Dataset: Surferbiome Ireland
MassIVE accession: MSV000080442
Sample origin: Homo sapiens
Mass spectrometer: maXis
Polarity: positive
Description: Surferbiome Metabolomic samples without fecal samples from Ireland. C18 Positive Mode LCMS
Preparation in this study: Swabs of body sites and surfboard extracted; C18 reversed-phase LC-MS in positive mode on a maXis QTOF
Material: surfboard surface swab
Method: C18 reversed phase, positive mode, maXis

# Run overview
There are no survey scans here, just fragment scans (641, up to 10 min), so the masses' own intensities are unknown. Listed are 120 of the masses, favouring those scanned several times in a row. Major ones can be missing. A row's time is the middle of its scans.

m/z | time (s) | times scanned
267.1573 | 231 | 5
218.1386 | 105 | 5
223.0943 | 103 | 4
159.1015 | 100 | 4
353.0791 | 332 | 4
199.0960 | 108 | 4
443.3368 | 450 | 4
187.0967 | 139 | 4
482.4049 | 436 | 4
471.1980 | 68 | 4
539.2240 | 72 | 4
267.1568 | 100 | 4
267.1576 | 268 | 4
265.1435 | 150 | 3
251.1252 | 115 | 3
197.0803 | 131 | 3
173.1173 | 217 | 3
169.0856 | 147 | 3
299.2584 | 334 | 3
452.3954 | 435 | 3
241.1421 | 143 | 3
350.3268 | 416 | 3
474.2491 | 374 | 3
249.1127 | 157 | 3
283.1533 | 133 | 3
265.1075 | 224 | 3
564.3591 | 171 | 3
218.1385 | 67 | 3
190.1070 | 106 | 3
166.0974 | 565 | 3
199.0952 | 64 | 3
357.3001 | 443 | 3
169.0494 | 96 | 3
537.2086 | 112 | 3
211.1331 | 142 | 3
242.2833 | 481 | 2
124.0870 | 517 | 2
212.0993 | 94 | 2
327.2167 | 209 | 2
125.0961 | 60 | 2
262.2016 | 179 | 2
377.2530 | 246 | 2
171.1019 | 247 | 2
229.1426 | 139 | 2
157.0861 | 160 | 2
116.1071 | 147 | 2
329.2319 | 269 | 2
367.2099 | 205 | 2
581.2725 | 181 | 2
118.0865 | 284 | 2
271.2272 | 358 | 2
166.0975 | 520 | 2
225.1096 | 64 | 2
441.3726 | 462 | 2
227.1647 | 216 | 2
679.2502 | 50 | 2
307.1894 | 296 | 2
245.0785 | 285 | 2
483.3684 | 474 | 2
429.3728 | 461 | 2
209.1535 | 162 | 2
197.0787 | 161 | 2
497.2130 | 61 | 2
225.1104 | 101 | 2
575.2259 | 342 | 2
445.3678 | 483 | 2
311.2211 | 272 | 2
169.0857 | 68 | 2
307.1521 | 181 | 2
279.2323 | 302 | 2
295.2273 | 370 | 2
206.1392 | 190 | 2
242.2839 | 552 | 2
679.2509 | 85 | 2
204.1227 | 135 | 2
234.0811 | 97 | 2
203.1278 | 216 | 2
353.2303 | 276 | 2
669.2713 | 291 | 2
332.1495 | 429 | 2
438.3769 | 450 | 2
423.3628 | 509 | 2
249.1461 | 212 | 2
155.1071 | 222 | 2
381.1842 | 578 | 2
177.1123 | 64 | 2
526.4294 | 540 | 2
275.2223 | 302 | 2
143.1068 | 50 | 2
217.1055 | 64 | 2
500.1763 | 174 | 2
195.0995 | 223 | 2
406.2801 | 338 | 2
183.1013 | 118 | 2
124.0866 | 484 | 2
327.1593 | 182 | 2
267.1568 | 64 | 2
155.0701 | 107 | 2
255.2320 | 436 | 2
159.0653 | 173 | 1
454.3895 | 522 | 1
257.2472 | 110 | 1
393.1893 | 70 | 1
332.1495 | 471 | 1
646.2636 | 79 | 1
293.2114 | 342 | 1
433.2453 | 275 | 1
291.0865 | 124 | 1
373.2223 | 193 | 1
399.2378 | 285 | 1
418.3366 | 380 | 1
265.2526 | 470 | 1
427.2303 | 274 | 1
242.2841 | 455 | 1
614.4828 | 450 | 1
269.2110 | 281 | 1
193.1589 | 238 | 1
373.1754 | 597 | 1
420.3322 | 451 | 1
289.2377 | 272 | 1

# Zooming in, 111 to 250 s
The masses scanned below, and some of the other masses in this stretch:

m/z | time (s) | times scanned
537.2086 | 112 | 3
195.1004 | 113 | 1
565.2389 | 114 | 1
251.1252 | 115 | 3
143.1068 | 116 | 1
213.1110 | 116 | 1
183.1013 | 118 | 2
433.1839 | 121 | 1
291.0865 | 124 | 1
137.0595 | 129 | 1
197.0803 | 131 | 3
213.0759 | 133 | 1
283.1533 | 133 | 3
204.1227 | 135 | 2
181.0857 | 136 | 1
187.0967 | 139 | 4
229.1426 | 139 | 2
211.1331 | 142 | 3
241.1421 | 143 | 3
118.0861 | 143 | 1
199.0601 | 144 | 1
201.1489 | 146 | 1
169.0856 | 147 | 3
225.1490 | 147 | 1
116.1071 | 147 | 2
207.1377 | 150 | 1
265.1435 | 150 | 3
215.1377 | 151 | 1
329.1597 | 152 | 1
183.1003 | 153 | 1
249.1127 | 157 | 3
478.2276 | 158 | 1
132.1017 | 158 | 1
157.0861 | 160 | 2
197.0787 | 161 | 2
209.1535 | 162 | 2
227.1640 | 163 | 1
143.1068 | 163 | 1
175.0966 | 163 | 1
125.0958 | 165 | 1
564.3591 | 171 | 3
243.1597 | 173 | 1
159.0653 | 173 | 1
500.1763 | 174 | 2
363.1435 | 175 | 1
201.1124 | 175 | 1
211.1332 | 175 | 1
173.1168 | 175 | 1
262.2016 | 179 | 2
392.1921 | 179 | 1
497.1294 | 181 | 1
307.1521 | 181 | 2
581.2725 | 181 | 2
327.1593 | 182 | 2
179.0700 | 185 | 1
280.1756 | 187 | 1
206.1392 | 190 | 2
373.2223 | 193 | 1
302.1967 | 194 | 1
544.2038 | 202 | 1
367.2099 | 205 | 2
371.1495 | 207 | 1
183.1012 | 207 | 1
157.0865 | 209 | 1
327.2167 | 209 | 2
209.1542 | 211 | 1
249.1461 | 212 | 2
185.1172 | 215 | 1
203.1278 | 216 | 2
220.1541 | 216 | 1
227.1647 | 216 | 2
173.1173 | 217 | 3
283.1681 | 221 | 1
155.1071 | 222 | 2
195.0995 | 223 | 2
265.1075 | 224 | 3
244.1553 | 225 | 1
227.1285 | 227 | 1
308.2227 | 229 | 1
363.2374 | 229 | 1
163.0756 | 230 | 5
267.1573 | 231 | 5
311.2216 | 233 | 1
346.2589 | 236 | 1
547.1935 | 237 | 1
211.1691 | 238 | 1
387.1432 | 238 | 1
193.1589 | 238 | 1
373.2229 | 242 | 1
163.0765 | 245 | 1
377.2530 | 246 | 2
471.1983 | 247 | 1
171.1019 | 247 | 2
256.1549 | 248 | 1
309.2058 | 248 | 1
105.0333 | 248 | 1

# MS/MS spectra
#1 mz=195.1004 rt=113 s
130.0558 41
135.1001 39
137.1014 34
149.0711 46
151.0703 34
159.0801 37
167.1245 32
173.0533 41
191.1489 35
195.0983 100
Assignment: No formula scored well. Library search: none.

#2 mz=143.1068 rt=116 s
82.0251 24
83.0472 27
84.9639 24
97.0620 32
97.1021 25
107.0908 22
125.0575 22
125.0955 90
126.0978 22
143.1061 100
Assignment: Composition C8H15O2+; not identified further.

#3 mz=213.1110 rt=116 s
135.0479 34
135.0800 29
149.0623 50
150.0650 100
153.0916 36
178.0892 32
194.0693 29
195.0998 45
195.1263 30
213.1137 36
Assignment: Tentative composition C11H17O4+. This scan alone may not settle the call. Some main peaks are unassigned, so the spectrum may be mixed.

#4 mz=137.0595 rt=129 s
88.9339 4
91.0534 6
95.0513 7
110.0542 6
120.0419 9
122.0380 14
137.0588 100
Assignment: Tentative composition C8H9O2+.

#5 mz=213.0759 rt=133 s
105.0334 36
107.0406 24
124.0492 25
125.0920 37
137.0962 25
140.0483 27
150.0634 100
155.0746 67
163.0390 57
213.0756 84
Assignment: Tentative composition C10H13O5+. Some main peaks are unassigned, so the spectrum may be mixed.

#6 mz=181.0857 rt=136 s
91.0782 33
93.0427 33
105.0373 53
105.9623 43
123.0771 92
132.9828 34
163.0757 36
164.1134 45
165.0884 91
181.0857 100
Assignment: Tentative composition C10H13O3+. Some main peaks are unassigned, so the spectrum may be mixed.

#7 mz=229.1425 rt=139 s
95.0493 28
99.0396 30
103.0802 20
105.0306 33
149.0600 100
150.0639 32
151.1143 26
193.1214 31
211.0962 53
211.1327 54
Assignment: Composition C12H21O4+; not identified further. This scan alone may not settle the call. Some main peaks are unassigned, so the spectrum may be mixed.

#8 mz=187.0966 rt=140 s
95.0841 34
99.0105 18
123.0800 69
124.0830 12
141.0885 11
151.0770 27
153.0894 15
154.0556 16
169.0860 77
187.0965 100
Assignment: C9H15O4+; most likely C9H14O4 as [M+H]+. No structure assigned.

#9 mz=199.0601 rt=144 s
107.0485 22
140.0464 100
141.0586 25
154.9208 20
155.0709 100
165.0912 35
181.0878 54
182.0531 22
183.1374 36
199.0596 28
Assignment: Composition C9H11O5+; not identified further. Some main peaks are unassigned, so the spectrum may be mixed.

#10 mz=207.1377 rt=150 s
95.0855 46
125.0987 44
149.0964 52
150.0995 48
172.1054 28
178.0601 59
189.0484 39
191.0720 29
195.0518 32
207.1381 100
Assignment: Tentative composition C13H19O2+. Some main peaks are unassigned, so the spectrum may be mixed.

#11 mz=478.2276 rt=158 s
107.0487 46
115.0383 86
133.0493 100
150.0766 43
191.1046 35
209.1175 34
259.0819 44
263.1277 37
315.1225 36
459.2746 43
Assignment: Composition C21H36NO11+; not identified further. Likely class: Fatty Acyls.
Annotated peaks:
- m/z 107.0487 C7H7O+
- m/z 115.0383 C5H7O3+
- m/z 133.0493 C5H9O4+
- m/z 150.0766 C5H12NO4+
- m/z 209.1175 C12H17O3+
- m/z 259.0819 C11H15O7+
- m/z 315.1225 C18H19O5+

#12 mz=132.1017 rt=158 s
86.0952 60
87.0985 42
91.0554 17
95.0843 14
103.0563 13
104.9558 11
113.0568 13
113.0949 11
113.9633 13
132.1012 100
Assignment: Composition C6H14NO2+; not identified further.

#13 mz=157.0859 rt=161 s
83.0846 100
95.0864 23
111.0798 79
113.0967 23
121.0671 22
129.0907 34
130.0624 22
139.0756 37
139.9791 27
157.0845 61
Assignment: Composition C8H13O3+; not identified further.
Annotated peaks:
- m/z 83.0846 C6H11+ loss of C2H2O3
- m/z 95.0864 C7H11+ loss of CH2O3
- m/z 111.0798 C7H11O+ loss of CH2O2
- m/z 113.0967 C7H13O+ loss of CO2
- m/z 129.0907 C7H13O2+ loss of CO
- m/z 139.0756 C8H11O2+ loss of H2O
- m/z 157.0845 C8H13O3+ precursor

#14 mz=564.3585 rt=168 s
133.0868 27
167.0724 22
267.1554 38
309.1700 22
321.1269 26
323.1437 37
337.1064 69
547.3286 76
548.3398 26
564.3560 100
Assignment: Tentative composition C24H54NO13+. This scan alone may not settle the call.

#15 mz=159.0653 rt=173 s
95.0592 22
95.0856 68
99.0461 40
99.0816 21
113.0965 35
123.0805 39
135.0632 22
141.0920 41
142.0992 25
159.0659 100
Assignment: Tentative composition C7H11O4+. Some main peaks are unassigned, so the spectrum may be mixed.

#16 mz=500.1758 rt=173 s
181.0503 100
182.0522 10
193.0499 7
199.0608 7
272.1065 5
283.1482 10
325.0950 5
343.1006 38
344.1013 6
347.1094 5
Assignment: C22H30NO12+; most likely C22H26O12 as [M+NH4]+. No structure assigned.
Candidates for C22H26O12 [M+NH4]+, with the chance of each:
- 4-Hydroxy-2-methoxyphenol 1-O-(6-O-syringoyl)glucoside, COc1cc(O)ccc1OC1OC(COC(=O)c2cc(OC)c(O)c(OC)c2)C(O)C(O)C1O: 37%
- COc1cc(OC2OC(COC(=O)c3cc(OC)c(O)c(OC)c3)C(O)C(O)C2O)ccc1O: 16%
- COc1ccc(OC2OC(COC(=O)c3cc(OC)c(O)c(OC)c3)C(O)C(O)C2O)c(O)c1: 8%
- COc1ccc(O)c(OC)c1C(=O)OCc1cccc(O)c1OC1OC(CO)C(O)C(O)C1O: 4%
- not listed: 35%
Annotated peaks:
- m/z 181.0503 C9H9O4+
- m/z 193.0499 C10H9O4+
- m/z 199.0608 C9H11O5+
- m/z 272.1065 C19H14NO+
- m/z 343.1006 C15H19O9+

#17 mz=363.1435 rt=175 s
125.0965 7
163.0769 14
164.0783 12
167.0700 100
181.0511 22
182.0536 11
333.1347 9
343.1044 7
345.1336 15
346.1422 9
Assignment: Composition C19H23O7+; not identified further.
Annotated peaks:
- m/z 125.0965 C8H13O+
- m/z 167.0700 C9H11O3+
- m/z 333.1347 C18H21O6+ loss of CH2O
- m/z 345.1336 C19H21O6+ loss of H2O

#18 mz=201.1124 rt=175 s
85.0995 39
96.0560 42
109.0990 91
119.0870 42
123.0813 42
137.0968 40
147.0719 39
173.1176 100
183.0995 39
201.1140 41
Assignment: Composition C10H17O4+; not identified further. Some main peaks are unassigned, so the spectrum may be mixed.

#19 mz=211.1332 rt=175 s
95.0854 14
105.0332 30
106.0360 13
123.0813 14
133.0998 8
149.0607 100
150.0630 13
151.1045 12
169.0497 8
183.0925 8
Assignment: Composition C12H19O3+; not identified further.
Annotated peaks:
- m/z 95.0854 C7H11+
- m/z 105.0332 C7H5O+
- m/z 123.0813 C8H11O+ loss of C4H8O2
- m/z 149.0607 C9H9O2+

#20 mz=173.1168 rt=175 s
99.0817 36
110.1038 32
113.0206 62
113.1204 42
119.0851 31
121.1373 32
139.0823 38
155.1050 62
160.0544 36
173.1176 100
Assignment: Tentative composition C9H17O3+. May be an in-source fragment.

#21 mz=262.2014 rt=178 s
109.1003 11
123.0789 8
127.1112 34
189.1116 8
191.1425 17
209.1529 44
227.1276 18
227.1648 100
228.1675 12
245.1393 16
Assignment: C13H28NO4+; most likely C13H24O4 as [M+NH4]+. No structure assigned.
Annotated peaks:
- m/z 109.1003 C8H13+
- m/z 127.1112 C8H15O+
- m/z 189.1116 C9H17O4+ loss of C4H11N
- m/z 191.1425 C13H19O+
- m/z 209.1529 C13H21O2+ loss of 2 H2O + NH3
- m/z 227.1648 C13H23O3+ loss of H2O + NH3

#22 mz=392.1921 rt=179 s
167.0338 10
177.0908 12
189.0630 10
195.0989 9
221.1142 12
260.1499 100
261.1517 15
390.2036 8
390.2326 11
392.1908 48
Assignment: C18H26N5O5+; most likely C18H25N5O5 as [M+H]+. No structure assigned. Likely class: Purine nucleosides. This scan alone may not settle the call.
Candidates for C18H25N5O5 [M+H]+, with the chance of each:
- CCCCCC(O)c1cnc2c3ncn(C4OC(CO)C(O)C4O)c3ncn12 (in silico): 16%
- CCCCCC(O)C#Cc1nc(N)c2ncn(C3OC(CO)C(O)C3O)c2n1: 9%
- not listed: 75%
Annotated peaks:
- m/z 167.0338 C8H7O4+
- m/z 177.0908 C11H13O2+
- m/z 221.1142 C8H17N2O5+
- m/z 392.1908 C18H26N5O5+ precursor

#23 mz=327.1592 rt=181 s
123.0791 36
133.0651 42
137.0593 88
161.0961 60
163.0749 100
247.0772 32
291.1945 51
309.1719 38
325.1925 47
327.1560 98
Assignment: No formula scored well. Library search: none.

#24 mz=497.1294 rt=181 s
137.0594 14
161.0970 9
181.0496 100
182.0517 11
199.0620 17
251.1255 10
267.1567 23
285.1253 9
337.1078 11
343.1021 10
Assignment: C22H25O13+; most likely C22H24O13 as [M+H]+. No structure assigned.
Candidates for C22H24O13 [M+H]+, with the chance of each:
- COc1cc(C(=O)OCC2OC(Oc3cc(C(=O)O)ccc3O)C(O)C(O)C2O)cc(OC)c1O: 13%
- COc1cc(C(=O)OCC2OC(Oc3ccc(O)c(C(=O)O)c3)C(O)C(O)C2O)cc(OC)c1O: 7%
- not listed: 80%
Annotated peaks:
- m/z 137.0594 C8H9O2+
- m/z 161.0970 C11H13O+
- m/z 181.0496 C9H9O4+
- m/z 337.1078 C20H17O5+
- m/z 343.1021 C15H19O9+

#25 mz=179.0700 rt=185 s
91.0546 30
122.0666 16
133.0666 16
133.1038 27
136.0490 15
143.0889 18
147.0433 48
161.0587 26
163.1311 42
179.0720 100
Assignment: Precursor loses H2O to 161.0587, CH4O to 147.0433. Low-mass fragments fit 91.0546 C7H7+. No formula scored well. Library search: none.

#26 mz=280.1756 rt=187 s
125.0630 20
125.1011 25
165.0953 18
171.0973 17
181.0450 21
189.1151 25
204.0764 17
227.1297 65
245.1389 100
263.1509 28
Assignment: Tentative composition C12H26NO6+.

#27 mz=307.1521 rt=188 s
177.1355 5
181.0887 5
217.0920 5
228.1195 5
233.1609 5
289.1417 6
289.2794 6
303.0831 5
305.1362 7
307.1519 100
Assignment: Tentative composition C15H24NaO5+.

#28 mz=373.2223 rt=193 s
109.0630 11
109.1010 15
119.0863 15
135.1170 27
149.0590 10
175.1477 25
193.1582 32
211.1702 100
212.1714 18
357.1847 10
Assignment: Tentatively CC1=C(CCC(C)OC2OC(CO)C(O)C(O)C2O)C(C)(C)CC(=O)C1 or a related isomer (C19H32O7, [M+H]+). Likely class: Fatty Acyls.
Annotated peaks:
- m/z 109.1010 C8H13+
- m/z 119.0863 C9H11+
- m/z 135.1170 C10H15+
- m/z 149.0590 C9H9O2+
- m/z 175.1477 C13H19+
- m/z 193.1582 C13H21O+
- m/z 211.1702 C13H23O2+

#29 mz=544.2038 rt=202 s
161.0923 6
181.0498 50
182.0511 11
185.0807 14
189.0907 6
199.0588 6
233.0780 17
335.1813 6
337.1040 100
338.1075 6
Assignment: Composition C24H34NO13+; not identified further. Some main peaks are unassigned, so the spectrum may be mixed.

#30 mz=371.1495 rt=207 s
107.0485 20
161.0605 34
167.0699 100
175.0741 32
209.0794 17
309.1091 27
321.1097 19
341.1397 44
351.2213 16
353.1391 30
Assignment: Tentative composition C21H23O6+.
Annotated peaks:
- m/z 107.0485 C7H7O+
- m/z 161.0605 C10H9O2+
- m/z 167.0699 C9H11O3+
- m/z 341.1397 C20H21O5+ loss of CH2O
- m/z 353.1391 C21H21O5+ loss of H2O

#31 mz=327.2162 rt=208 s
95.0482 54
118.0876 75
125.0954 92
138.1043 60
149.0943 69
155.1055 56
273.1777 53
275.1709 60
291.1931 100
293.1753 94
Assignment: Tentative composition C18H31O5+. This scan alone may not settle the call.

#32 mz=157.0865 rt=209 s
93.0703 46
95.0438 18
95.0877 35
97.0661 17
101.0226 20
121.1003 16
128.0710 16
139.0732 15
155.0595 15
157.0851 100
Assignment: C8H13O3+; most likely C8H12O3 as [M+H]+. No structure assigned.

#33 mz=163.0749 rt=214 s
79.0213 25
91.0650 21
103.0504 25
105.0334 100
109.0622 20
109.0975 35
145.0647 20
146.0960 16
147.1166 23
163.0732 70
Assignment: Precursor loses H2O to 145.0647. No formula scored well. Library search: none.

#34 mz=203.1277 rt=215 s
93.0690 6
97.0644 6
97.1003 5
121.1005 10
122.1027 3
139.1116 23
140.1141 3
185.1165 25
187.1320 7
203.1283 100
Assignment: C10H19O4+; most likely C10H18O4 as [M+H]+. No structure assigned. Likely class: Fatty Acyls.
Candidates for C10H18O4 [M+H]+, with the chance of each:
- Sebacic acid, O=C(O)CCCCCCCCC(=O)O: 49%
- not listed: 51%
Annotated peaks:
- m/z 93.0690 C7H9+
- m/z 97.0644 C6H9O+
- m/z 97.1003 C7H13+
- m/z 121.1005 C9H13+
- m/z 139.1116 C9H15O+ loss of CH2O2 + H2O
- m/z 185.1165 C10H17O3+ loss of H2O
- m/z 203.1283 C10H19O4+ precursor

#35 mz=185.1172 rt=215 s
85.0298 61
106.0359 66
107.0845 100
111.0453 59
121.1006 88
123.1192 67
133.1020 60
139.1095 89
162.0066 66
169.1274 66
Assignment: Tentative composition C10H17O3+. Some main peaks are unassigned, so the spectrum may be mixed.

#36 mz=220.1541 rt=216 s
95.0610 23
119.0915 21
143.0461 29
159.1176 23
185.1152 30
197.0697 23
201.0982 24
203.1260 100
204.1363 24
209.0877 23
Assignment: Comes out with scan 34, and the two masses fit one molecule, C10H18O4, as [M+H]+ there and [M+NH4]+ here. The ion is then C10H22NO4+.

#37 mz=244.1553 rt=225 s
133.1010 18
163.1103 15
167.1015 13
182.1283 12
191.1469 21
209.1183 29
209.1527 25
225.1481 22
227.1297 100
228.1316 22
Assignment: Tentative composition C12H22NO4+.

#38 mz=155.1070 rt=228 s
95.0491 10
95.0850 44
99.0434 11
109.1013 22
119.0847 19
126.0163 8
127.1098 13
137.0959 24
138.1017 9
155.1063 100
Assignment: C9H15O2+; most likely C9H14O2 as [M+H]+. No structure assigned. Likely class: Lactones.
Candidates for C9H14O2 [M+H]+, with the chance of each:
- Octahydrocoumarin, trans-(-)-, O=C1CCC2CCCCC2O1: 33%
- 5-pent-1-enyloxolan-2-one, CCCC=CC1CCC(=O)O1: 18%
- 5-(3-methylbut-1-enyl)oxolan-2-one, CC(C)C=CC1CCC(=O)O1: 5%
- 5-(2,2-dimethylcyclopropyl)oxolan-2-one, CC1(C)CC1C1CCC(=O)O1: 3%
- not listed: 41%
Annotated peaks:
- m/z 95.0491 C6H7O+ loss of C3H8O
- m/z 95.0850 C7H11+ loss of C2H4O2
- m/z 99.0434 C5H7O2+ loss of C4H8
- m/z 109.1013 C8H13+ loss of CH2O2
- m/z 119.0847 C9H11+ loss of 2 H2O
- m/z 137.0959 C9H13O+ loss of H2O
- m/z 155.1063 C9H15O2+ precursor

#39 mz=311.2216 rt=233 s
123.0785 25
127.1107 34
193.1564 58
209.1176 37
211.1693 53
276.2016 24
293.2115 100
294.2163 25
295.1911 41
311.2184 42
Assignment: Composition C18H31O4+; not identified further.
Annotated peaks:
- m/z 127.1107 C8H15O+
- m/z 209.1176 C12H17O3+
- m/z 211.1693 C13H23O2+
- m/z 293.2115 C18H29O3+ loss of H2O
- m/z 295.1911 C17H27O4+ loss of CH4
- m/z 311.2184 C18H31O4+ precursor

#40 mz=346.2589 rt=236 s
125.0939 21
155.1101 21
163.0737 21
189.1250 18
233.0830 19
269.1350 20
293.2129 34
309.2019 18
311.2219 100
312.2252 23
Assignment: Tentative composition C18H36NO5+. Some main peaks are unassigned, so the spectrum may be mixed.

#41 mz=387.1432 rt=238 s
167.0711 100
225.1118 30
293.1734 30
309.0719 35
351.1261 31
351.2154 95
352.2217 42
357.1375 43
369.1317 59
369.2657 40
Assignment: Tentative composition C21H23O7+. This scan alone may not settle the call. Some main peaks are unassigned, so the spectrum may be mixed.

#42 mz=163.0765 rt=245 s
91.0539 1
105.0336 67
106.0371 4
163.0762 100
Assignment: Composition C10H11O2+; not identified further. May be an in-source fragment.
Annotated peaks:
- m/z 105.0336 C7H5O+ loss of C3H6O
- m/z 163.0762 C10H11O2+ precursor

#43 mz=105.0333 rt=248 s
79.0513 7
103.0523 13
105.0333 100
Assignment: Tentative composition C7H5O+. May be an in-source fragment.

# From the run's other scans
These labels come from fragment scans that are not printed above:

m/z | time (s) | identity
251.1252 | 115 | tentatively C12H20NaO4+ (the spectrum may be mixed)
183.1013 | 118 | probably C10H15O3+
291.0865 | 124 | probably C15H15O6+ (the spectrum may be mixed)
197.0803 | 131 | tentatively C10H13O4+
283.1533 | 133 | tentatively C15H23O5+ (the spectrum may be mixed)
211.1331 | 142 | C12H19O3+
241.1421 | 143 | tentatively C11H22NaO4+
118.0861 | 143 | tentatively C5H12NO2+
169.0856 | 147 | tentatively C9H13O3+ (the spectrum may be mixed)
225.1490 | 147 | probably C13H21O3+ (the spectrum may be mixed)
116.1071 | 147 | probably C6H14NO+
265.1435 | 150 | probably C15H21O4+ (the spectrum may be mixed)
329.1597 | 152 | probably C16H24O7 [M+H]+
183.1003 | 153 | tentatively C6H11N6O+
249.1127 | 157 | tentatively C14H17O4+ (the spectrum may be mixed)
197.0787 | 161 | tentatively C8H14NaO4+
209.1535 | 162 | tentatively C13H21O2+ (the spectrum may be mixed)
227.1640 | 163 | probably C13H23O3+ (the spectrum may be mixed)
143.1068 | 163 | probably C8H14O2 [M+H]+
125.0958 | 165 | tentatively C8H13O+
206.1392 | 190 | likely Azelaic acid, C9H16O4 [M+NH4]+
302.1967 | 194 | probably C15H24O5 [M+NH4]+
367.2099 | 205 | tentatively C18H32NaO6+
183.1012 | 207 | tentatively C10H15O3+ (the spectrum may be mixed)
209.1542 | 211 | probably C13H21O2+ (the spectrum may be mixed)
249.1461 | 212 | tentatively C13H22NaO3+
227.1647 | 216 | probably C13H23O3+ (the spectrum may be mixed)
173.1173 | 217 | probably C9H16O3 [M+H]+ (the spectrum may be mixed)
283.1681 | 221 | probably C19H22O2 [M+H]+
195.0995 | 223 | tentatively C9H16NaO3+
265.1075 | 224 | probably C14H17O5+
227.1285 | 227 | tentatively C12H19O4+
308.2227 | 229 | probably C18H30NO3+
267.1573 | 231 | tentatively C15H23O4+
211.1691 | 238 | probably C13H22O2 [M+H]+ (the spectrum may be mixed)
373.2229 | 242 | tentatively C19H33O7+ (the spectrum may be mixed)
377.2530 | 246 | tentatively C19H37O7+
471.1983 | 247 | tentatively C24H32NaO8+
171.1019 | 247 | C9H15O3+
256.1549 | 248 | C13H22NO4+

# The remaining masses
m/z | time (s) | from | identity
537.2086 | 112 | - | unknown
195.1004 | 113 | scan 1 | unknown
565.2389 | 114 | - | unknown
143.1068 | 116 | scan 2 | probably C8H15O2+
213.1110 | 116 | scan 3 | tentatively C11H17O4+ (the spectrum may be mixed)
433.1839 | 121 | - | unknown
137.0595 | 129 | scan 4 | tentatively C8H9O2+
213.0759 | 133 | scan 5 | tentatively C10H13O5+ (the spectrum may be mixed)
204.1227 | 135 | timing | probably [M+NH4]+ of the molecule that gives 187.0967 (C9H14O4)
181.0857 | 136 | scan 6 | tentatively C10H13O3+ (the spectrum may be mixed)
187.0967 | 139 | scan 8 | probably C9H14O4 [M+H]+
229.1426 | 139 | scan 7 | probably C12H21O4+ (the spectrum may be mixed)
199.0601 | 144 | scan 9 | probably C9H11O5+ (the spectrum may be mixed)
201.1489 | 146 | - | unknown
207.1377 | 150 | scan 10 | tentatively C13H19O2+ (the spectrum may be mixed)
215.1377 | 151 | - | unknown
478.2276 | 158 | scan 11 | C21H36NO11+
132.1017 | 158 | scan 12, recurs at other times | probably C6H14NO2+ (perhaps background, or a peak's tail)
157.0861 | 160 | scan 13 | C8H13O3+
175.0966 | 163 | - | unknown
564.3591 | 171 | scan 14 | tentatively C24H54NO13+
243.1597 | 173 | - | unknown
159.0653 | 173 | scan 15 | tentatively C7H11O4+ (the spectrum may be mixed)
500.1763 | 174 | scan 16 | probably C22H26O12 [M+NH4]+
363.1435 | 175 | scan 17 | C19H23O7+
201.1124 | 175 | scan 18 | probably C10H17O4+ (the spectrum may be mixed)
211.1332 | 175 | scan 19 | C12H19O3+
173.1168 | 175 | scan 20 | tentatively C9H17O3+
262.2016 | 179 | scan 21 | probably C13H24O4 [M+NH4]+
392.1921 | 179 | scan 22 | probably C18H25N5O5 [M+H]+
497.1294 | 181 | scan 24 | probably C22H24O13 [M+H]+
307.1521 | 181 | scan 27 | tentatively C15H24NaO5+
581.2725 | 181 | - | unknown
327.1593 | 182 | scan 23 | unknown
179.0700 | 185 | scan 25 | unknown
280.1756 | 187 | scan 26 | tentatively C12H26NO6+
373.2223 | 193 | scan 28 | tentatively CC1=C(CCC(C)OC2OC(CO)C(O)C(O)C2O)C(C)(C)CC(=O)C1 or an isomer, C19H32O7 [M+H]+
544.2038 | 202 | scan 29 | probably C24H34NO13+ (the spectrum may be mixed)
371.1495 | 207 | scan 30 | tentatively C21H23O6+
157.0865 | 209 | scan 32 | probably C8H12O3 [M+H]+
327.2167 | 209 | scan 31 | tentatively C18H31O5+
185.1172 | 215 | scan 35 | tentatively C10H17O3+ (the spectrum may be mixed)
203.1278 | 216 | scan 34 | probably C10H18O4 [M+H]+
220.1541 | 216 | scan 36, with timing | probably [M+NH4]+ of the molecule that gives 203.1278 (C10H18O4)
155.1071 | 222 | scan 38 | probably C9H14O2 [M+H]+
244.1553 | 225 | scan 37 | tentatively C12H22NO4+
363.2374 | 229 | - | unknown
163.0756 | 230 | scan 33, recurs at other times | unknown (perhaps background, or a peak's tail)
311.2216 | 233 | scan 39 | C18H31O4+
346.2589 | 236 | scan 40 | tentatively C18H36NO5+ (the spectrum may be mixed)
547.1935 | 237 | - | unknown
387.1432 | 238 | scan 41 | tentatively C21H23O7+ (the spectrum may be mixed)
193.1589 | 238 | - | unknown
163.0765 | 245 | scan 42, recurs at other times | C10H11O2+ (perhaps background, or a peak's tail)
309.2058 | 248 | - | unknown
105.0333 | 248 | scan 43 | tentatively C7H5O+

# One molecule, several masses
- At 139 s, 2 masses probably come from one molecule, C9H14O4: 187.0967 [M+H]+ and 204.1227 [M+NH4]+.
- At 216 s, 2 masses probably come from one molecule, C10H18O4: 203.1278 [M+H]+ and 220.1541 [M+NH4]+.